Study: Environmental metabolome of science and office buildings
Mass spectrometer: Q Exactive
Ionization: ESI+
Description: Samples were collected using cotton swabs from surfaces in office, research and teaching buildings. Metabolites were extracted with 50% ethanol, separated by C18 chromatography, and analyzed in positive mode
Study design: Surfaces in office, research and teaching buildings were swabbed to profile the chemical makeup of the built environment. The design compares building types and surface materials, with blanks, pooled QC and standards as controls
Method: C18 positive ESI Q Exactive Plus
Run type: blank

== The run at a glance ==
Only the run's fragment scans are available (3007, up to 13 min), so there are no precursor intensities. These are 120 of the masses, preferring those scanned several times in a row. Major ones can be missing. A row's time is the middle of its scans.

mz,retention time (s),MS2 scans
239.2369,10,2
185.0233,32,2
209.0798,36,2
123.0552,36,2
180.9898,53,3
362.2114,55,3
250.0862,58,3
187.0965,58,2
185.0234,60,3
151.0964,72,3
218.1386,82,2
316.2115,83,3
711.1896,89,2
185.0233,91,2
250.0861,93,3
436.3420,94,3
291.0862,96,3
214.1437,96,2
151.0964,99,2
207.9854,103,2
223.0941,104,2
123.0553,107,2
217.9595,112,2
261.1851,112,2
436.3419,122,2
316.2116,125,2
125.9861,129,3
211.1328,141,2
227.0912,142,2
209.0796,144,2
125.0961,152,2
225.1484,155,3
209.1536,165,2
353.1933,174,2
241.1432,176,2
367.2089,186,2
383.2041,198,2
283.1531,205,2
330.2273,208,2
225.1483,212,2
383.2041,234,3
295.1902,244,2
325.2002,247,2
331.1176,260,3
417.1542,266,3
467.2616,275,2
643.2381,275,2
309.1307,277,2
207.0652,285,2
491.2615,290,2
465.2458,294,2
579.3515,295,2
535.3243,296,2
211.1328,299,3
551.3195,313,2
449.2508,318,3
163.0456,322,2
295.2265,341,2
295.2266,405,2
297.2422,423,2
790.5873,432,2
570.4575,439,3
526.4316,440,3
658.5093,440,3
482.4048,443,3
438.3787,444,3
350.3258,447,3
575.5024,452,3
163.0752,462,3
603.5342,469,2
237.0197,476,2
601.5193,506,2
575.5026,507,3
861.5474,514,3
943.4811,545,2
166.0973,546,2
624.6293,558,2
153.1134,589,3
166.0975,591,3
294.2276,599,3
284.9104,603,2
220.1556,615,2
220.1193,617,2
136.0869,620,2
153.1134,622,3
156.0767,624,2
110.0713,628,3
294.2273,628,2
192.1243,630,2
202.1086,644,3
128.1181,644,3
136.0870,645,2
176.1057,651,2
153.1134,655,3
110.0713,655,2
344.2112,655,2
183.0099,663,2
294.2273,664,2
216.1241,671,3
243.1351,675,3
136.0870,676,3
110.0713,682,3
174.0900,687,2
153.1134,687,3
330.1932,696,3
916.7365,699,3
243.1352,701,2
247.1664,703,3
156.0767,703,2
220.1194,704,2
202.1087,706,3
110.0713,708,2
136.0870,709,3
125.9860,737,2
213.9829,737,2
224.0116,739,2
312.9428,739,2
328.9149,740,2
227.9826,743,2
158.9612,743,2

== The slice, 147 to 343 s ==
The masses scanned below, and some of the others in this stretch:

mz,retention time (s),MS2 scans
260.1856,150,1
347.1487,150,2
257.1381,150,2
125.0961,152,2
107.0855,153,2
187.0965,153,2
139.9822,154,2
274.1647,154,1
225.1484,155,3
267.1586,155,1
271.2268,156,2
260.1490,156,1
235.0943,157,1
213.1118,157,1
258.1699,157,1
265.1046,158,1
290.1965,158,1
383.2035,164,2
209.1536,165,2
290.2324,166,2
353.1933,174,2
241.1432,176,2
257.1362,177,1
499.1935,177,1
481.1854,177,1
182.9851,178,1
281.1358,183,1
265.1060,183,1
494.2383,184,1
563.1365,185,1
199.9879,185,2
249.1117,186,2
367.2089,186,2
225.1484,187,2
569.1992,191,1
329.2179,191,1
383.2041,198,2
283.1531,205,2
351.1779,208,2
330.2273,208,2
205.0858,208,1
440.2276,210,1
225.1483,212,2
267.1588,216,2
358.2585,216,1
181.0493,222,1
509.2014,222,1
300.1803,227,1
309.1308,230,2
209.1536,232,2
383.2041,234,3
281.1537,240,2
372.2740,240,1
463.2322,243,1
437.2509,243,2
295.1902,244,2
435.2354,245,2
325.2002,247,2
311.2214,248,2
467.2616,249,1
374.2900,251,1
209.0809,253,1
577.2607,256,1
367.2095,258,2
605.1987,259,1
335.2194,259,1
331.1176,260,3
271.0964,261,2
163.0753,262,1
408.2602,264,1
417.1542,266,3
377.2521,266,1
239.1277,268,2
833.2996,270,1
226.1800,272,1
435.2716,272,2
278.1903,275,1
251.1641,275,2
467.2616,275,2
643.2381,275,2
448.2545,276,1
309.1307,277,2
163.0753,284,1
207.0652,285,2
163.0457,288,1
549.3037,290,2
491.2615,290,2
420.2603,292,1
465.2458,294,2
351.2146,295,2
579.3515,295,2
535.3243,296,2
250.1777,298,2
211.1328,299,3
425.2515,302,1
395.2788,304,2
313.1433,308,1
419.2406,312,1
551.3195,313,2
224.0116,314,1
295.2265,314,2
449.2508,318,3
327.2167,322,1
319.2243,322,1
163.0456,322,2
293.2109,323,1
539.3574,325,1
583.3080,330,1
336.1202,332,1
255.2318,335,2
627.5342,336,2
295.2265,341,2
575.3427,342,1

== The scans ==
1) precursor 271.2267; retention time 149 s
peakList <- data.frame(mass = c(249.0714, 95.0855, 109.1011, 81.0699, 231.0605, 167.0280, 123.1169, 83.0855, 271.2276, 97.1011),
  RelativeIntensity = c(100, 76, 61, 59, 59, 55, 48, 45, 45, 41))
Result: Ion formula probably C16H31O3+. Estimated probability 0.79.
Peaks: 271.2276 precursor; 123.1169 C9H15+; 109.1011 C8H13+; 97.1011 C7H13+; 95.0855 C7H11+; 83.0855 C6H11+; 81.0699 C6H9+

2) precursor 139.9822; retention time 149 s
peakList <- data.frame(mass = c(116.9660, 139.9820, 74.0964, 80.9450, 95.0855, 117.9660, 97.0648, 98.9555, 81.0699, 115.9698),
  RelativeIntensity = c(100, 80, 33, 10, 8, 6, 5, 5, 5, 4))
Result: Likely inorganic or metal-containing ion. Estimated probability 0.80.

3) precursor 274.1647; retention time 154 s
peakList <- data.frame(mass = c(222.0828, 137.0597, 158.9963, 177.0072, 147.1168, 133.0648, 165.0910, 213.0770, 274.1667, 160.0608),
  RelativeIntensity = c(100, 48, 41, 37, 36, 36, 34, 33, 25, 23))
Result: Composition C13H24NO5+; not identified further. Estimated probability 0.93.
Peaks: 274.1667 precursor; 165.0910 C10H13O2+; 160.0608 C6H10NO4+; 147.1168 C11H15+; 137.0597 C8H9O2+; 133.0648 C9H9O+

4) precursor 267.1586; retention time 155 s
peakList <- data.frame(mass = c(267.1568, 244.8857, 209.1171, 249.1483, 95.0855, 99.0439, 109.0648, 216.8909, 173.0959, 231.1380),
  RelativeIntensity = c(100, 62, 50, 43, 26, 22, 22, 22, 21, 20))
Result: C15H23O4+; most likely C15H22O4 as [M+H]+. No structure assigned. This scan alone may not settle the call. Estimated probability 0.76.
Peaks: 267.1568 precursor; 249.1483 C15H21O3+; 231.1380 C15H19O2+; 209.1171 C12H17O3+; 173.0959 C12H13O+; 109.0648 C7H9O+; 99.0439 C5H7O2+; 95.0855 C7H11+

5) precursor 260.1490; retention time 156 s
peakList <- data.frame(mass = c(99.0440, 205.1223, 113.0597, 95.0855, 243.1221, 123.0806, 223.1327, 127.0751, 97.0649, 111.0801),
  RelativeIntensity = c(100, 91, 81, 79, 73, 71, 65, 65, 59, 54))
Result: C12H22NO5+; most likely C12H21NO5 as [M+H]+. No structure assigned. Estimated probability 0.78. Class: Carboxylic acids and derivatives. This scan alone may not settle the call.
Possible structures for C12H21NO5 [M+H]+ (probability): CC(O)C(NC(=O)C1C(C)OC(C)C1C)C(=O)O 0.14; CCCCCCC(=O)C(=O)NC(C(=O)O)C(C)O (in silico) 0.03; other 0.83
Peaks: 243.1221 C12H19O5+; 127.0751 C7H11O2+; 123.0806 C8H11O+; 113.0597 C6H9O2+; 111.0801 C7H11O+; 99.0440 C5H7O2+; 97.0649 C6H9O+; 95.0855 C7H11+

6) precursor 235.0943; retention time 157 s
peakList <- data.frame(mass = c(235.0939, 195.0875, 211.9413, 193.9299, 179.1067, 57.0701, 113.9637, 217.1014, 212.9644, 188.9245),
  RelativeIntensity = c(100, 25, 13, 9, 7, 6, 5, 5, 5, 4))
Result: Composition C11H16NaO4+; not identified further. Another ion of the same compound would help confirm this.

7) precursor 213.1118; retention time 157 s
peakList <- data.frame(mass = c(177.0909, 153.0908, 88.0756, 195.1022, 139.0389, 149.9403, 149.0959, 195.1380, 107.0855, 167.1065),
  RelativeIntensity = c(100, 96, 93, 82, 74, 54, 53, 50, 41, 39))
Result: C11H17O4+; most likely C11H16O4 as [M+H]+. No structure assigned. Estimated probability 0.81.
Peaks: 195.1022 C11H15O3+; 177.0909 C11H13O2+; 167.1065 C10H15O2+; 153.0908 C9H13O2+; 149.0959 C10H13O+; 139.0389 C7H7O3+; 107.0855 C8H11+

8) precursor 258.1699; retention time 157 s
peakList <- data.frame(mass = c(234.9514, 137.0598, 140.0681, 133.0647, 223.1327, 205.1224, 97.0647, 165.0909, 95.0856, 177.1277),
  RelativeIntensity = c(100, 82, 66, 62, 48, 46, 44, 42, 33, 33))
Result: Ion formula probably C13H24NO4+. Estimated probability 0.80.
Peaks: 223.1327 C13H19O3+; 205.1224 C13H17O2+; 177.1277 C12H17O+; 165.0909 C10H13O2+; 137.0598 C8H9O2+; 133.0647 C9H9O+; 97.0647 C6H9O+; 95.0856 C7H11+

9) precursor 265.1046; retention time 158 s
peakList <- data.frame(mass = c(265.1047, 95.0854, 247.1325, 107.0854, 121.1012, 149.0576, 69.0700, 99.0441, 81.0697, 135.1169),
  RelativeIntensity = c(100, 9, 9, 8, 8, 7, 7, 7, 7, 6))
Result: Ion formula probably C12H18NaO5+. Estimated probability 0.81.
Peaks: 265.1047 precursor; 149.0576 C7H10NaO2+; 135.1169 C10H15+; 107.0854 C8H11+; 99.0441 C5H7O2+; 95.0854 C7H11+; 81.0697 C6H9+; 69.0700 C5H9+

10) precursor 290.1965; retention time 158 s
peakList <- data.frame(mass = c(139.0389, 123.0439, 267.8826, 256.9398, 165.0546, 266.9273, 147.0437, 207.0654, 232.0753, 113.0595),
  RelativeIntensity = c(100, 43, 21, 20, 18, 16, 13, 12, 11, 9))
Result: Ion formula probably C14H28NO5+. Another ion of the same compound would help confirm this. Estimated probability 0.72.
Peaks: 147.0437 C9H7O2+; 139.0389 C7H7O3+; 123.0439 C7H7O2+; 113.0595 C6H9O2+

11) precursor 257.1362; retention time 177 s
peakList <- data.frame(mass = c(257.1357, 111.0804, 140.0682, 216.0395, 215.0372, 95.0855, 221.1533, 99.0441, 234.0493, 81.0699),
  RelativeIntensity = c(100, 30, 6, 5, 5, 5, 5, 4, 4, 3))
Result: Tentatively the lipid MG 8:0;O (C11H22O5, [M+Na]+). Another ion of the same compound would help confirm this. Estimated probability 0.70.
Peaks: 257.1357 precursor; 111.0804 C7H11O+; 99.0441 C5H7O2+; 95.0855 C7H11+; 81.0699 C6H9+

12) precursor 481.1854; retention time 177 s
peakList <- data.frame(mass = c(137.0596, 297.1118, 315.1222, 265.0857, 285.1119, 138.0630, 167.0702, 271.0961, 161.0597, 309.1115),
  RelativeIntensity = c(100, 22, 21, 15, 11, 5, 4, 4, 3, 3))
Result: Ion formula probably C27H29O8+. Estimated probability 0.86.
Peaks: 315.1222 C18H19O5+; 297.1118 C18H17O4+; 285.1119 C17H17O4+; 265.0857 C17H13O3+; 137.0596 C8H9O2+

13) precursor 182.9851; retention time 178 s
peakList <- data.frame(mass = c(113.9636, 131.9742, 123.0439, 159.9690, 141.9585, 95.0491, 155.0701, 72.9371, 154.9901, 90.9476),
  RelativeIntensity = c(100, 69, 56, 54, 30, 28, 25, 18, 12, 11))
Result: Probably not a sample metabolite as such: iron adduct ion, FeC5H7N2O2+. Estimated probability 0.88.

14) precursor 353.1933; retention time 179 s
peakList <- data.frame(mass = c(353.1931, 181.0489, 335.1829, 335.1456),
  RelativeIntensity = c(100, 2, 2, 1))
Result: Ion formula probably C17H30NaO6+. Estimated probability 0.83.
Peaks: 353.1931 precursor; 335.1829 C17H28NaO5+; 181.0489 C9H9O4+

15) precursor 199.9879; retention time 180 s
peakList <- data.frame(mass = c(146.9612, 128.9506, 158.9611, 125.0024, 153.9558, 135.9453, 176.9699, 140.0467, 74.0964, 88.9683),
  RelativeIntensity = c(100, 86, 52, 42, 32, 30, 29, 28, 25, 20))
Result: Probably not a sample metabolite as such: iron adduct ion, FeC5H8N2O3+. Estimated probability 0.95.

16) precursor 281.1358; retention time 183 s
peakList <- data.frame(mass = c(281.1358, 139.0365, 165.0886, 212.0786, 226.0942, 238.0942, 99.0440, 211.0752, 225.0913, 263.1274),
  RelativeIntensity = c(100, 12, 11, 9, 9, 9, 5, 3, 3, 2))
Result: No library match. No confident formula. Fragments with one fitting formula: 99.0440 C5H7O2+.

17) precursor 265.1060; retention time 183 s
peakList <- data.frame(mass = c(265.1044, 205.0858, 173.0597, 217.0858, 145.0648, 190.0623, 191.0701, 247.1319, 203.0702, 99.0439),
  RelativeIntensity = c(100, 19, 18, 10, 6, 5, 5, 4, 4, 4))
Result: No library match. Candidate ion formulas, none certain: C14H17O5+, score 0.37. Precursor loses C2H4O2 to 205.0858. Fragments with one fitting formula: 99.0439 C5H7O2+.

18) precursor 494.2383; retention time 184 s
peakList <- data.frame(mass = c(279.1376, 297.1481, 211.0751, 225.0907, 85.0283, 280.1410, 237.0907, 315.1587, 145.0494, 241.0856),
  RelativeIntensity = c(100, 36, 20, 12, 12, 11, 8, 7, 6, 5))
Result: C25H36NO9+; most likely C25H32O9 as [M+NH4]+. No structure assigned. Much of the strong signal is not assigned to this ion.

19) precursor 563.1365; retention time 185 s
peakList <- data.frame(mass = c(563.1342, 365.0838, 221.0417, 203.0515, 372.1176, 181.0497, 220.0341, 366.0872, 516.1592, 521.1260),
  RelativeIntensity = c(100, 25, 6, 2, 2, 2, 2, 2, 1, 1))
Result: Tentatively COc1cc(C(=O)OCC2OC(Oc3c(OC)cc(C(=O)O)cc3OC)C(O)C(O)C2O)cc(OC)c1O or a related isomer (C24H28O14, [M+Na]+). Estimated probability 0.52. Class: Tannins.
Possible structures for C24H28O14 [M+Na]+ (probability): COc1cc(C(=O)OCC2OC(Oc3c(OC)cc(C(=O)O)cc3OC)C(O)C(O)C2O)cc(OC)c1O 0.40; COc1cc(C(=O)OCC2OC(OC(=O)c3cc(OC)c(O)c(OC)c3)C(O)C(O)C2O)cc(OC)c1O 0.16; other 0.44
Peaks: 563.1342 precursor; 521.1260 C22H26NaO13+; 365.0838 C15H18NaO9+; 221.0417 C9H10NaO5+; 203.0515 C6H12NaO6+; 181.0497 C9H9O4+

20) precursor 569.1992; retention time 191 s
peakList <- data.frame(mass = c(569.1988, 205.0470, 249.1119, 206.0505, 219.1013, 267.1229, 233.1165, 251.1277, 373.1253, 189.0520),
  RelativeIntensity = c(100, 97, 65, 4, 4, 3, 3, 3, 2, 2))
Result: Ion formula probably C28H34NaO11+. Estimated probability 0.53.
Peaks: 569.1988 precursor; 249.1119 C14H17O4+; 219.1013 C13H15O3+; 205.0470 C9H10NaO4+

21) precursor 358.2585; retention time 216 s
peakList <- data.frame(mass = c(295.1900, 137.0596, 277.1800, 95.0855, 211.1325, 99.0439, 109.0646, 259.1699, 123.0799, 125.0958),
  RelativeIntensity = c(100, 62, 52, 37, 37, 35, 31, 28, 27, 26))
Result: Ion formula probably C19H36NO5+. Estimated probability 0.80.
Peaks: 295.1900 C17H27O4+; 277.1800 C17H25O3+; 259.1699 C17H23O2+; 211.1325 C12H19O3+; 137.0596 C8H9O2+; 125.0958 C8H13O+; 123.0799 C8H11O+; 109.0646 C7H9O+; 99.0439 C5H7O2+; 95.0855 C7H11+

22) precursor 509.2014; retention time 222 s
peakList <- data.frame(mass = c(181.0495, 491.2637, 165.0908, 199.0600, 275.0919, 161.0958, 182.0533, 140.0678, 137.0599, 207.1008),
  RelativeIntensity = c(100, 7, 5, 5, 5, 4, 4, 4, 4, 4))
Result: C25H33O11+; most likely C25H32O11 as [M+H]+. No structure assigned. This scan alone may not settle the call. Estimated probability 0.92.
Possible structures for C25H32O11 [M+H]+ (probability): COc1cc(C(=O)OCC2OC(Oc3cc(C)c(O)cc3C(C)C)C(O)C(O)C2O)cc(OC)c1O (in silico) 0.11; other 0.89
Peaks: 275.0919 C15H15O5+; 199.0600 C9H11O5+; 181.0495 C9H9O4+; 165.0908 C10H13O2+; 161.0958 C11H13O+

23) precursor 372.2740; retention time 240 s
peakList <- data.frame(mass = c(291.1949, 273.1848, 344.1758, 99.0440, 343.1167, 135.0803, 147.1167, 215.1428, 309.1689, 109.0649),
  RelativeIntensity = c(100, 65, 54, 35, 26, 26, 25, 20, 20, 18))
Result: C20H38NO5+; most likely C20H34O5 as [M+NH4]+. No structure assigned. Estimated probability 0.91.
Peaks: 291.1949 C18H27O3+; 273.1848 C18H25O2+; 147.1167 C11H15+; 135.0803 C9H11O+; 109.0649 C7H9O+; 99.0440 C5H7O2+

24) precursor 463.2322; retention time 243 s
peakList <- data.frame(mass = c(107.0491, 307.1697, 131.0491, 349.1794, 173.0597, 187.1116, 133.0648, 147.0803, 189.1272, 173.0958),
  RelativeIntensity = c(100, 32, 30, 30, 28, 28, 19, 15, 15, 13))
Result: C25H35O8+; most likely C25H34O8 as [M+H]+. No structure assigned. Estimated probability 0.96.
Possible structures for C25H34O8 [M+H]+ (probability): OCC1OC(OC(CCCCc2ccc(O)cc2)CCc2ccc(O)cc2)C(O)C(O)C1O 0.10; other 0.90
Peaks: 349.1794 C23H25O3+; 189.1272 C13H17O+; 187.1116 C13H15O+; 173.0958 C12H13O+; 173.0597 C11H9O2+; 147.0803 C10H11O+; 133.0648 C9H9O+; 131.0491 C9H7O+; 107.0491 C7H7O+

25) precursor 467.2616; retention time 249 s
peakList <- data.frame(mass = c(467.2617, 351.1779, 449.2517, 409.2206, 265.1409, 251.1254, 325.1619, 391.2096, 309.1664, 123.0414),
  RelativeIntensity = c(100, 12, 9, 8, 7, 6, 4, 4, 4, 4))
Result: C23H40NaO8+; most likely C23H40O8 as [M+Na]+. No structure assigned. Estimated probability 0.94.
Peaks: 467.2617 precursor; 449.2517 C23H38NaO7+; 391.2096 C20H32NaO6+; 351.1779 C17H28NaO6+; 325.1619 C15H26NaO6+; 309.1664 C15H26NaO5+; 265.1409 C13H22NaO4+; 251.1254 C12H20NaO4+; 123.0414 C5H8NaO2+

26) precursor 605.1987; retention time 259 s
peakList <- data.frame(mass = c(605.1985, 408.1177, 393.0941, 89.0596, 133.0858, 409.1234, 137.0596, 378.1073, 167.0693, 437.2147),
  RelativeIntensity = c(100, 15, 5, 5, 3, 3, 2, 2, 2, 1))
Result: C31H34NaO11+; most likely C31H34O11 as [M+Na]+. No structure assigned. Estimated probability 0.71.
Possible structures for C31H34O11 [M+Na]+ (probability): buddlenol A, COc1cc(C(O)C(CO)Oc2c(OC)cc(C3Oc4c(OC)cc(C=CC=O)cc4C3CO)cc2OC)ccc1O 0.38; other 0.62
Peaks: 605.1985 precursor; 408.1177 C21H21NaO7+•; 393.0941 C20H18NaO7+; 378.1073 C20H19NaO6+•; 167.0693 C9H11O3+; 137.0596 C8H9O2+; 133.0858 C6H13O3+; 89.0596 C4H9O2+

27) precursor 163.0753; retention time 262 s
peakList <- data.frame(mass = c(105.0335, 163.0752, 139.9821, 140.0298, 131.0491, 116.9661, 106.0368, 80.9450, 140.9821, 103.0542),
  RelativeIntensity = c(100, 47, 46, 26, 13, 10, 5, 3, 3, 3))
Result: Composition C10H11O2+; not identified further. Estimated probability 0.94.
Peaks: 163.0752 precursor; 131.0491 C9H7O+; 105.0335 C7H5O+

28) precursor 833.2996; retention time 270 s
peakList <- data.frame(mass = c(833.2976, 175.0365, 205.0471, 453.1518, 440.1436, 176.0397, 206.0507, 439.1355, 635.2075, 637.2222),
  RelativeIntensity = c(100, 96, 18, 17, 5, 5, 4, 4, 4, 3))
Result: C42H50NaO16+; most likely C42H50O16 as [M+Na]+. No structure assigned. Estimated probability 0.81.
Possible structures for C42H50O16 [M+Na]+ (probability): COc1cc(C(O)C(CO)Oc2c(OC)cc(C3OCC4C(c5cc(OC)c(OC(CO)C(O)c6ccc(O)c(OC)c6)c(OC)c5)OCC34)cc2OC)ccc1O 0.22; COc1cc(C(O)C(CO)Oc2ccc(C(O)C(CO)Oc3c(OC)cc(C4OCC5C(c6cc(OC)c(O)c(OC)c6)OCC45)cc3OC)cc2OC)ccc1O 0.06; COc1cc(C(O)C(CO)Oc2c(OC)cc(C(O)C(CO)Oc3c(OC)cc(C4Oc5c(OC)cc(C=CCO)cc5C4CO)cc3OC)cc2OC)ccc1O 0.05; COc1cc(C(O)C(CO)Oc2c(OC)cc(C3OCC4C(c5cc(OC)c(OC(CO)C(O)c6cccc(O)c6OC)c(OC)c5)OCC34)cc2OC)ccc1O 0.04; other 0.63
Peaks: 833.2976 precursor; 635.2075 C32H36NaO12+; 453.1518 C23H26NaO8+; 439.1355 C22H24NaO8+; 205.0471 C9H10NaO4+; 175.0365 C8H8NaO3+

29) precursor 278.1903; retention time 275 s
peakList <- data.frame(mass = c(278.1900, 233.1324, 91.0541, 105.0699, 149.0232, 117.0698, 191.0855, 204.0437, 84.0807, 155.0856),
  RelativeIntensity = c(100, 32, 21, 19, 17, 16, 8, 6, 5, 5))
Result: Composition C20H24N+; not identified further. Estimated probability 1.00.
Peaks: 278.1900 precursor; 233.1324 C18H17+; 191.0855 C15H11+; 155.0856 C12H11+; 117.0698 C9H9+; 105.0699 C8H9+; 91.0541 C7H7+; 84.0807 C5H10N+

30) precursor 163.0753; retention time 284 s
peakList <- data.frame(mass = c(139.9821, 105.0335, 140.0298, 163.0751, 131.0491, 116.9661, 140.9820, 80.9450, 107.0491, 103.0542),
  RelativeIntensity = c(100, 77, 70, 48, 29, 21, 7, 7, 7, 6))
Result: Ion formula probably C10H11O2+. Possibly formed in the source.

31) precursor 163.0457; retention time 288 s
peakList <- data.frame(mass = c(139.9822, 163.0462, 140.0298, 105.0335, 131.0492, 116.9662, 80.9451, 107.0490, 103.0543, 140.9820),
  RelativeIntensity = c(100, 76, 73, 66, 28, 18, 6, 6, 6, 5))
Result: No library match. No confident formula. Fragments with one fitting formula: 103.0543 C8H7+.

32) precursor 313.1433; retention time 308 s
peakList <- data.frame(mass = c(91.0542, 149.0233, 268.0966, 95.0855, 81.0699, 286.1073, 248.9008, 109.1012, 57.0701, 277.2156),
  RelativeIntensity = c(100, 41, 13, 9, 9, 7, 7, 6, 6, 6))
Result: Likely Benzyl butyl phthalate, CCCCOC(=O)c1ccccc1C(=O)OCc1ccccc1 or a close isomer (C19H20O4, [M+H]+). Estimated probability 0.86.
Possible structures for C19H20O4 [M+H]+ (probability): Benzyl butyl phthalate, CCCCOC(=O)c1ccccc1C(=O)OCc1ccccc1 0.46; other 0.54
Peaks: 149.0233 C8H5O3+; 109.1012 C8H13+; 95.0855 C7H11+; 91.0542 C7H7+; 81.0699 C6H9+; 57.0701 C4H9+

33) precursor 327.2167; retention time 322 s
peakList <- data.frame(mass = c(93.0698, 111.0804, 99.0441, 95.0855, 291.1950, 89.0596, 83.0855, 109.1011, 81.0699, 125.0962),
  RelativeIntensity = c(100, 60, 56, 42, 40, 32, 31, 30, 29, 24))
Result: Composition C18H31O5+; not identified further. Estimated probability 0.98.
Peaks: 291.1950 C18H27O3+; 125.0962 C8H13O+; 111.0804 C7H11O+; 109.1011 C8H13+; 99.0441 C5H7O2+; 95.0855 C7H11+; 93.0698 C7H9+; 83.0855 C6H11+; 81.0699 C6H9+

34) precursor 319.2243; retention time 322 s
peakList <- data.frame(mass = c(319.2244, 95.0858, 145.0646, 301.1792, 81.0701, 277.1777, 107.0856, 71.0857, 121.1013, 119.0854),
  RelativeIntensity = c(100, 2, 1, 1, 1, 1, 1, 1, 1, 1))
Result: Composition C18H32NaO3+; not identified further. Another ion of the same compound would help confirm this. Estimated probability 0.98.
Peaks: 319.2244 precursor; 277.1777 C15H26NaO3+; 119.0854 C9H11+; 107.0856 C8H11+; 95.0858 C7H11+; 81.0701 C6H9+; 71.0857 C5H11+

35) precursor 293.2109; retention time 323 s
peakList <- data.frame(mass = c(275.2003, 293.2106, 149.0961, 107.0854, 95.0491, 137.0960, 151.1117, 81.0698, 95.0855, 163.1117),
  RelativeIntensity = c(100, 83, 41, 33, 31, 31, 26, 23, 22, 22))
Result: Composition C18H29O3+; not identified further. Estimated probability 1.00.
Peaks: 293.2106 precursor; 275.2003 C18H27O2+; 163.1117 C11H15O+; 151.1117 C10H15O+; 149.0961 C10H13O+; 137.0960 C9H13O+; 107.0854 C8H11+; 95.0855 C7H11+; 95.0491 C6H7O+; 81.0698 C6H9+

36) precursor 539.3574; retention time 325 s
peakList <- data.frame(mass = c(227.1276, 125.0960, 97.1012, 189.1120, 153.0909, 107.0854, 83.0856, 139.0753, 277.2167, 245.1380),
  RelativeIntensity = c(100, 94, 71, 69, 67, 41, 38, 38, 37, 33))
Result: Precursor ion composition C30H51O8+; no structure assigned.
Peaks: 277.2167 C18H29O2+; 245.1380 C12H21O5+; 227.1276 C12H19O4+; 189.1120 C9H17O4+; 153.0909 C9H13O2+; 139.0753 C8H11O2+; 125.0960 C8H13O+; 107.0854 C8H11+; 97.1012 C7H13+; 83.0856 C6H11+

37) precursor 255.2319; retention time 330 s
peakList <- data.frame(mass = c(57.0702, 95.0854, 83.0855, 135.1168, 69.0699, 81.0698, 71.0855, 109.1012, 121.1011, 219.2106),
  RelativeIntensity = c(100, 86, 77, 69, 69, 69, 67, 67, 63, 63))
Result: Composition C16H31O2+; not identified further. Estimated probability 1.00.
Peaks: 219.2106 C16H27+; 135.1168 C10H15+; 109.1012 C8H13+; 95.0854 C7H11+; 83.0855 C6H11+; 81.0698 C6H9+; 71.0855 C5H11+; 69.0699 C5H9+; 57.0702 C4H9+

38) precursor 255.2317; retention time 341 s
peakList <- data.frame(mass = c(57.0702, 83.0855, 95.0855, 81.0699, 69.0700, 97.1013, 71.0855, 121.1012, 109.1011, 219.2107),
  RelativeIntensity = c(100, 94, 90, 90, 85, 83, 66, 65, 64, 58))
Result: Composition C16H31O2+; not identified further. Estimated probability 1.00. Class: Fatty Acyls.
Peaks: 219.2107 C16H27+; 109.1011 C8H13+; 97.1013 C7H13+; 95.0855 C7H11+; 83.0855 C6H11+; 81.0699 C6H9+; 71.0855 C5H11+; 69.0700 C5H9+; 57.0702 C4H9+

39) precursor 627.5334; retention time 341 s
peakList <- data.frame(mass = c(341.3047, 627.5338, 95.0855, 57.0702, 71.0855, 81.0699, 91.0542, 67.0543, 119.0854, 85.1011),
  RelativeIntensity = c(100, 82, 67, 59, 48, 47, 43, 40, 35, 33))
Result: Ion formula probably C41H71O4+. Estimated probability 0.51.
Peaks: 627.5338 precursor; 341.3047 C21H41O3+; 119.0854 C9H11+; 95.0855 C7H11+; 91.0542 C7H7+; 85.1011 C6H13+; 81.0699 C6H9+; 71.0855 C5H11+; 67.0543 C5H7+; 57.0702 C4H9+

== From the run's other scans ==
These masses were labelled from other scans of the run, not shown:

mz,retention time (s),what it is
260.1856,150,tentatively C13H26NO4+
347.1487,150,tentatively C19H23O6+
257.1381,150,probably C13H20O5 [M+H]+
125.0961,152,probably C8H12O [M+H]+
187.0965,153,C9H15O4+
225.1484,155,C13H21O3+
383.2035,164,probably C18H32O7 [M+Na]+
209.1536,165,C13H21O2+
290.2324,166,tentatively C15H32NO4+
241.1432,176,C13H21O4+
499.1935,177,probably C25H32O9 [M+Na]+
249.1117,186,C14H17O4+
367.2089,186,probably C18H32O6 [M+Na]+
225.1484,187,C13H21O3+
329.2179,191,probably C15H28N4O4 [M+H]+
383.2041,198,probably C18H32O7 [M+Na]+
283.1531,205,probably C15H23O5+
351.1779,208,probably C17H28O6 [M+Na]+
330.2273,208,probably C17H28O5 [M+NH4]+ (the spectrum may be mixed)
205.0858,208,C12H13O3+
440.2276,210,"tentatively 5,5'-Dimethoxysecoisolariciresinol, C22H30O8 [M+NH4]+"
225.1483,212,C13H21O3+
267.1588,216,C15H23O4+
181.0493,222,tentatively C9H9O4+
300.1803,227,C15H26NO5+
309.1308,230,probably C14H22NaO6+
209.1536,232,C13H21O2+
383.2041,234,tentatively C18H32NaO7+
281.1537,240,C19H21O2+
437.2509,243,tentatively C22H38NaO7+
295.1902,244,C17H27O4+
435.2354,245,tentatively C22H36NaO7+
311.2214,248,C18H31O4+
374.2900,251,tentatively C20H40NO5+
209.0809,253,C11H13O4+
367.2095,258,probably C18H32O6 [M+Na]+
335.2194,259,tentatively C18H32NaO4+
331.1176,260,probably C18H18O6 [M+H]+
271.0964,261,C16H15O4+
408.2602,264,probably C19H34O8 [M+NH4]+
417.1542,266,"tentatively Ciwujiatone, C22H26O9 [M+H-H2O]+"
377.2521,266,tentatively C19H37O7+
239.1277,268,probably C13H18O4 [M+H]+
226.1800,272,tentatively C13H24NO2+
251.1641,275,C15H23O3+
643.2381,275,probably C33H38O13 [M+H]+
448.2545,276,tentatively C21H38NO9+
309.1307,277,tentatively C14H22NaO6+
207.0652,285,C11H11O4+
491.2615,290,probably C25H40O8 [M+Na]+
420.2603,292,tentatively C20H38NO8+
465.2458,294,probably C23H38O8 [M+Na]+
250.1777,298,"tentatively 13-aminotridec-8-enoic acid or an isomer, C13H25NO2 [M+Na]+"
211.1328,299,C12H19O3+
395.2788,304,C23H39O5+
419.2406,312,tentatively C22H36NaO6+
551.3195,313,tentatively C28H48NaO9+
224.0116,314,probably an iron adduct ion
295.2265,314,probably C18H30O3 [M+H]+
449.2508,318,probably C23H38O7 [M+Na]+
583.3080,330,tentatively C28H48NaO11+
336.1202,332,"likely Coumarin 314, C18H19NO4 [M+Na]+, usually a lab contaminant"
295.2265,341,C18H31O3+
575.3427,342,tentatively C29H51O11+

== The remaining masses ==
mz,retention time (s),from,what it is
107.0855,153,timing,probably [M+H-H2O]+ of the molecule that gives 125.0961 (C8H12O)
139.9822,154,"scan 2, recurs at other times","probably an inorganic or metal-containing ion (perhaps background, or a peak's tail)"
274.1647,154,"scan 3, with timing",probably [M+NH4]+ of the molecule that gives 257.1381 (C13H20O5)
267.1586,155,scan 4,probably C15H22O4 [M+H]+
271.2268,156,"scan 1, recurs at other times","tentatively C16H31O3+ (perhaps background, or a peak's tail)"
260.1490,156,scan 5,probably C12H21NO5 [M+H]+
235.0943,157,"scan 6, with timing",probably [M+Na]+ of the molecule that gives 213.1118 (C11H16O4)
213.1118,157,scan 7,probably C11H16O4 [M+H]+
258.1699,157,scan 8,tentatively C13H24NO4+
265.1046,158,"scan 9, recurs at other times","tentatively C12H18NaO5+ (perhaps background, or a peak's tail)"
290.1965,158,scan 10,tentatively C14H28NO5+
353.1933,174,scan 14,tentatively C17H30NaO6+
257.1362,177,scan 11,"tentatively MG 8:0;O, C11H22O5 [M+Na]+"
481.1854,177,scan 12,tentatively C27H29O8+
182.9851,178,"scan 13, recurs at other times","probably an iron adduct ion (perhaps background, or a peak's tail)"
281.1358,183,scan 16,no label
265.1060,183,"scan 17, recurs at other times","no label (perhaps background, or a peak's tail)"
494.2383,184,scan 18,probably C25H32O9 [M+NH4]+ (the spectrum may be mixed)
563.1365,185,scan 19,"tentatively COc1cc(C(=O)OCC2OC(Oc3c(OC)cc(C(=O)O)cc3OC)C(O)C(O)C2O)cc(OC)c1O or an isomer, C24H28O14 [M+Na]+"
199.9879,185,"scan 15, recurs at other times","probably an iron adduct ion (perhaps background, or a peak's tail)"
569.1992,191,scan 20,tentatively C28H34NaO11+
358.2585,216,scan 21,tentatively C19H36NO5+
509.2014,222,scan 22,probably C25H32O11 [M+H]+
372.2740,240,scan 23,probably C20H34O5 [M+NH4]+
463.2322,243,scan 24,probably C25H34O8 [M+H]+
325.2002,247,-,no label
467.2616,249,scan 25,probably C23H40O8 [M+Na]+
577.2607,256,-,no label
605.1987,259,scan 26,probably C31H34O11 [M+Na]+
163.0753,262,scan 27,C10H11O2+
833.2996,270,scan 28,probably C42H50O16 [M+Na]+
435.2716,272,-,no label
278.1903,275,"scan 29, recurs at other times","C20H24N+ (perhaps background, or a peak's tail)"
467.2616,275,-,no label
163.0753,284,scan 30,tentatively C10H11O2+
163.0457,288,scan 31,no label
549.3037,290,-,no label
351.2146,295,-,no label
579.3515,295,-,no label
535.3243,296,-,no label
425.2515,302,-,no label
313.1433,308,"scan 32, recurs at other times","likely Benzyl butyl phthalate or an isomer, C19H20O4 [M+H]+, usually a lab contaminant (perhaps background, or a peak's tail)"
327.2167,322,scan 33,C18H31O5+
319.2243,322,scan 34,probably C18H32NaO3+
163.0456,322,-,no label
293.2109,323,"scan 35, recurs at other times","C18H29O3+ (perhaps background, or a peak's tail)"
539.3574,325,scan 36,C30H51O8+
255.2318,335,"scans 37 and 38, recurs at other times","C16H31O2+ (perhaps background, or a peak's tail)"
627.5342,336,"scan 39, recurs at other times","tentatively C41H71O4+ (perhaps background, or a peak's tail)"

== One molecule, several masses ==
- At 150 s, 2 masses probably come from one molecule, C13H20O5: 257.1381 [M+H]+ and 274.1647 [M+NH4]+.
- At 152 s, 2 masses probably come from one molecule, C8H12O: 125.0961 [M+H]+ and 107.0855 [M+H-H2O]+.
- At 157 s, 2 masses probably come from one molecule, C11H16O4: 213.1118 [M+H]+ and 235.0943 [M+Na]+.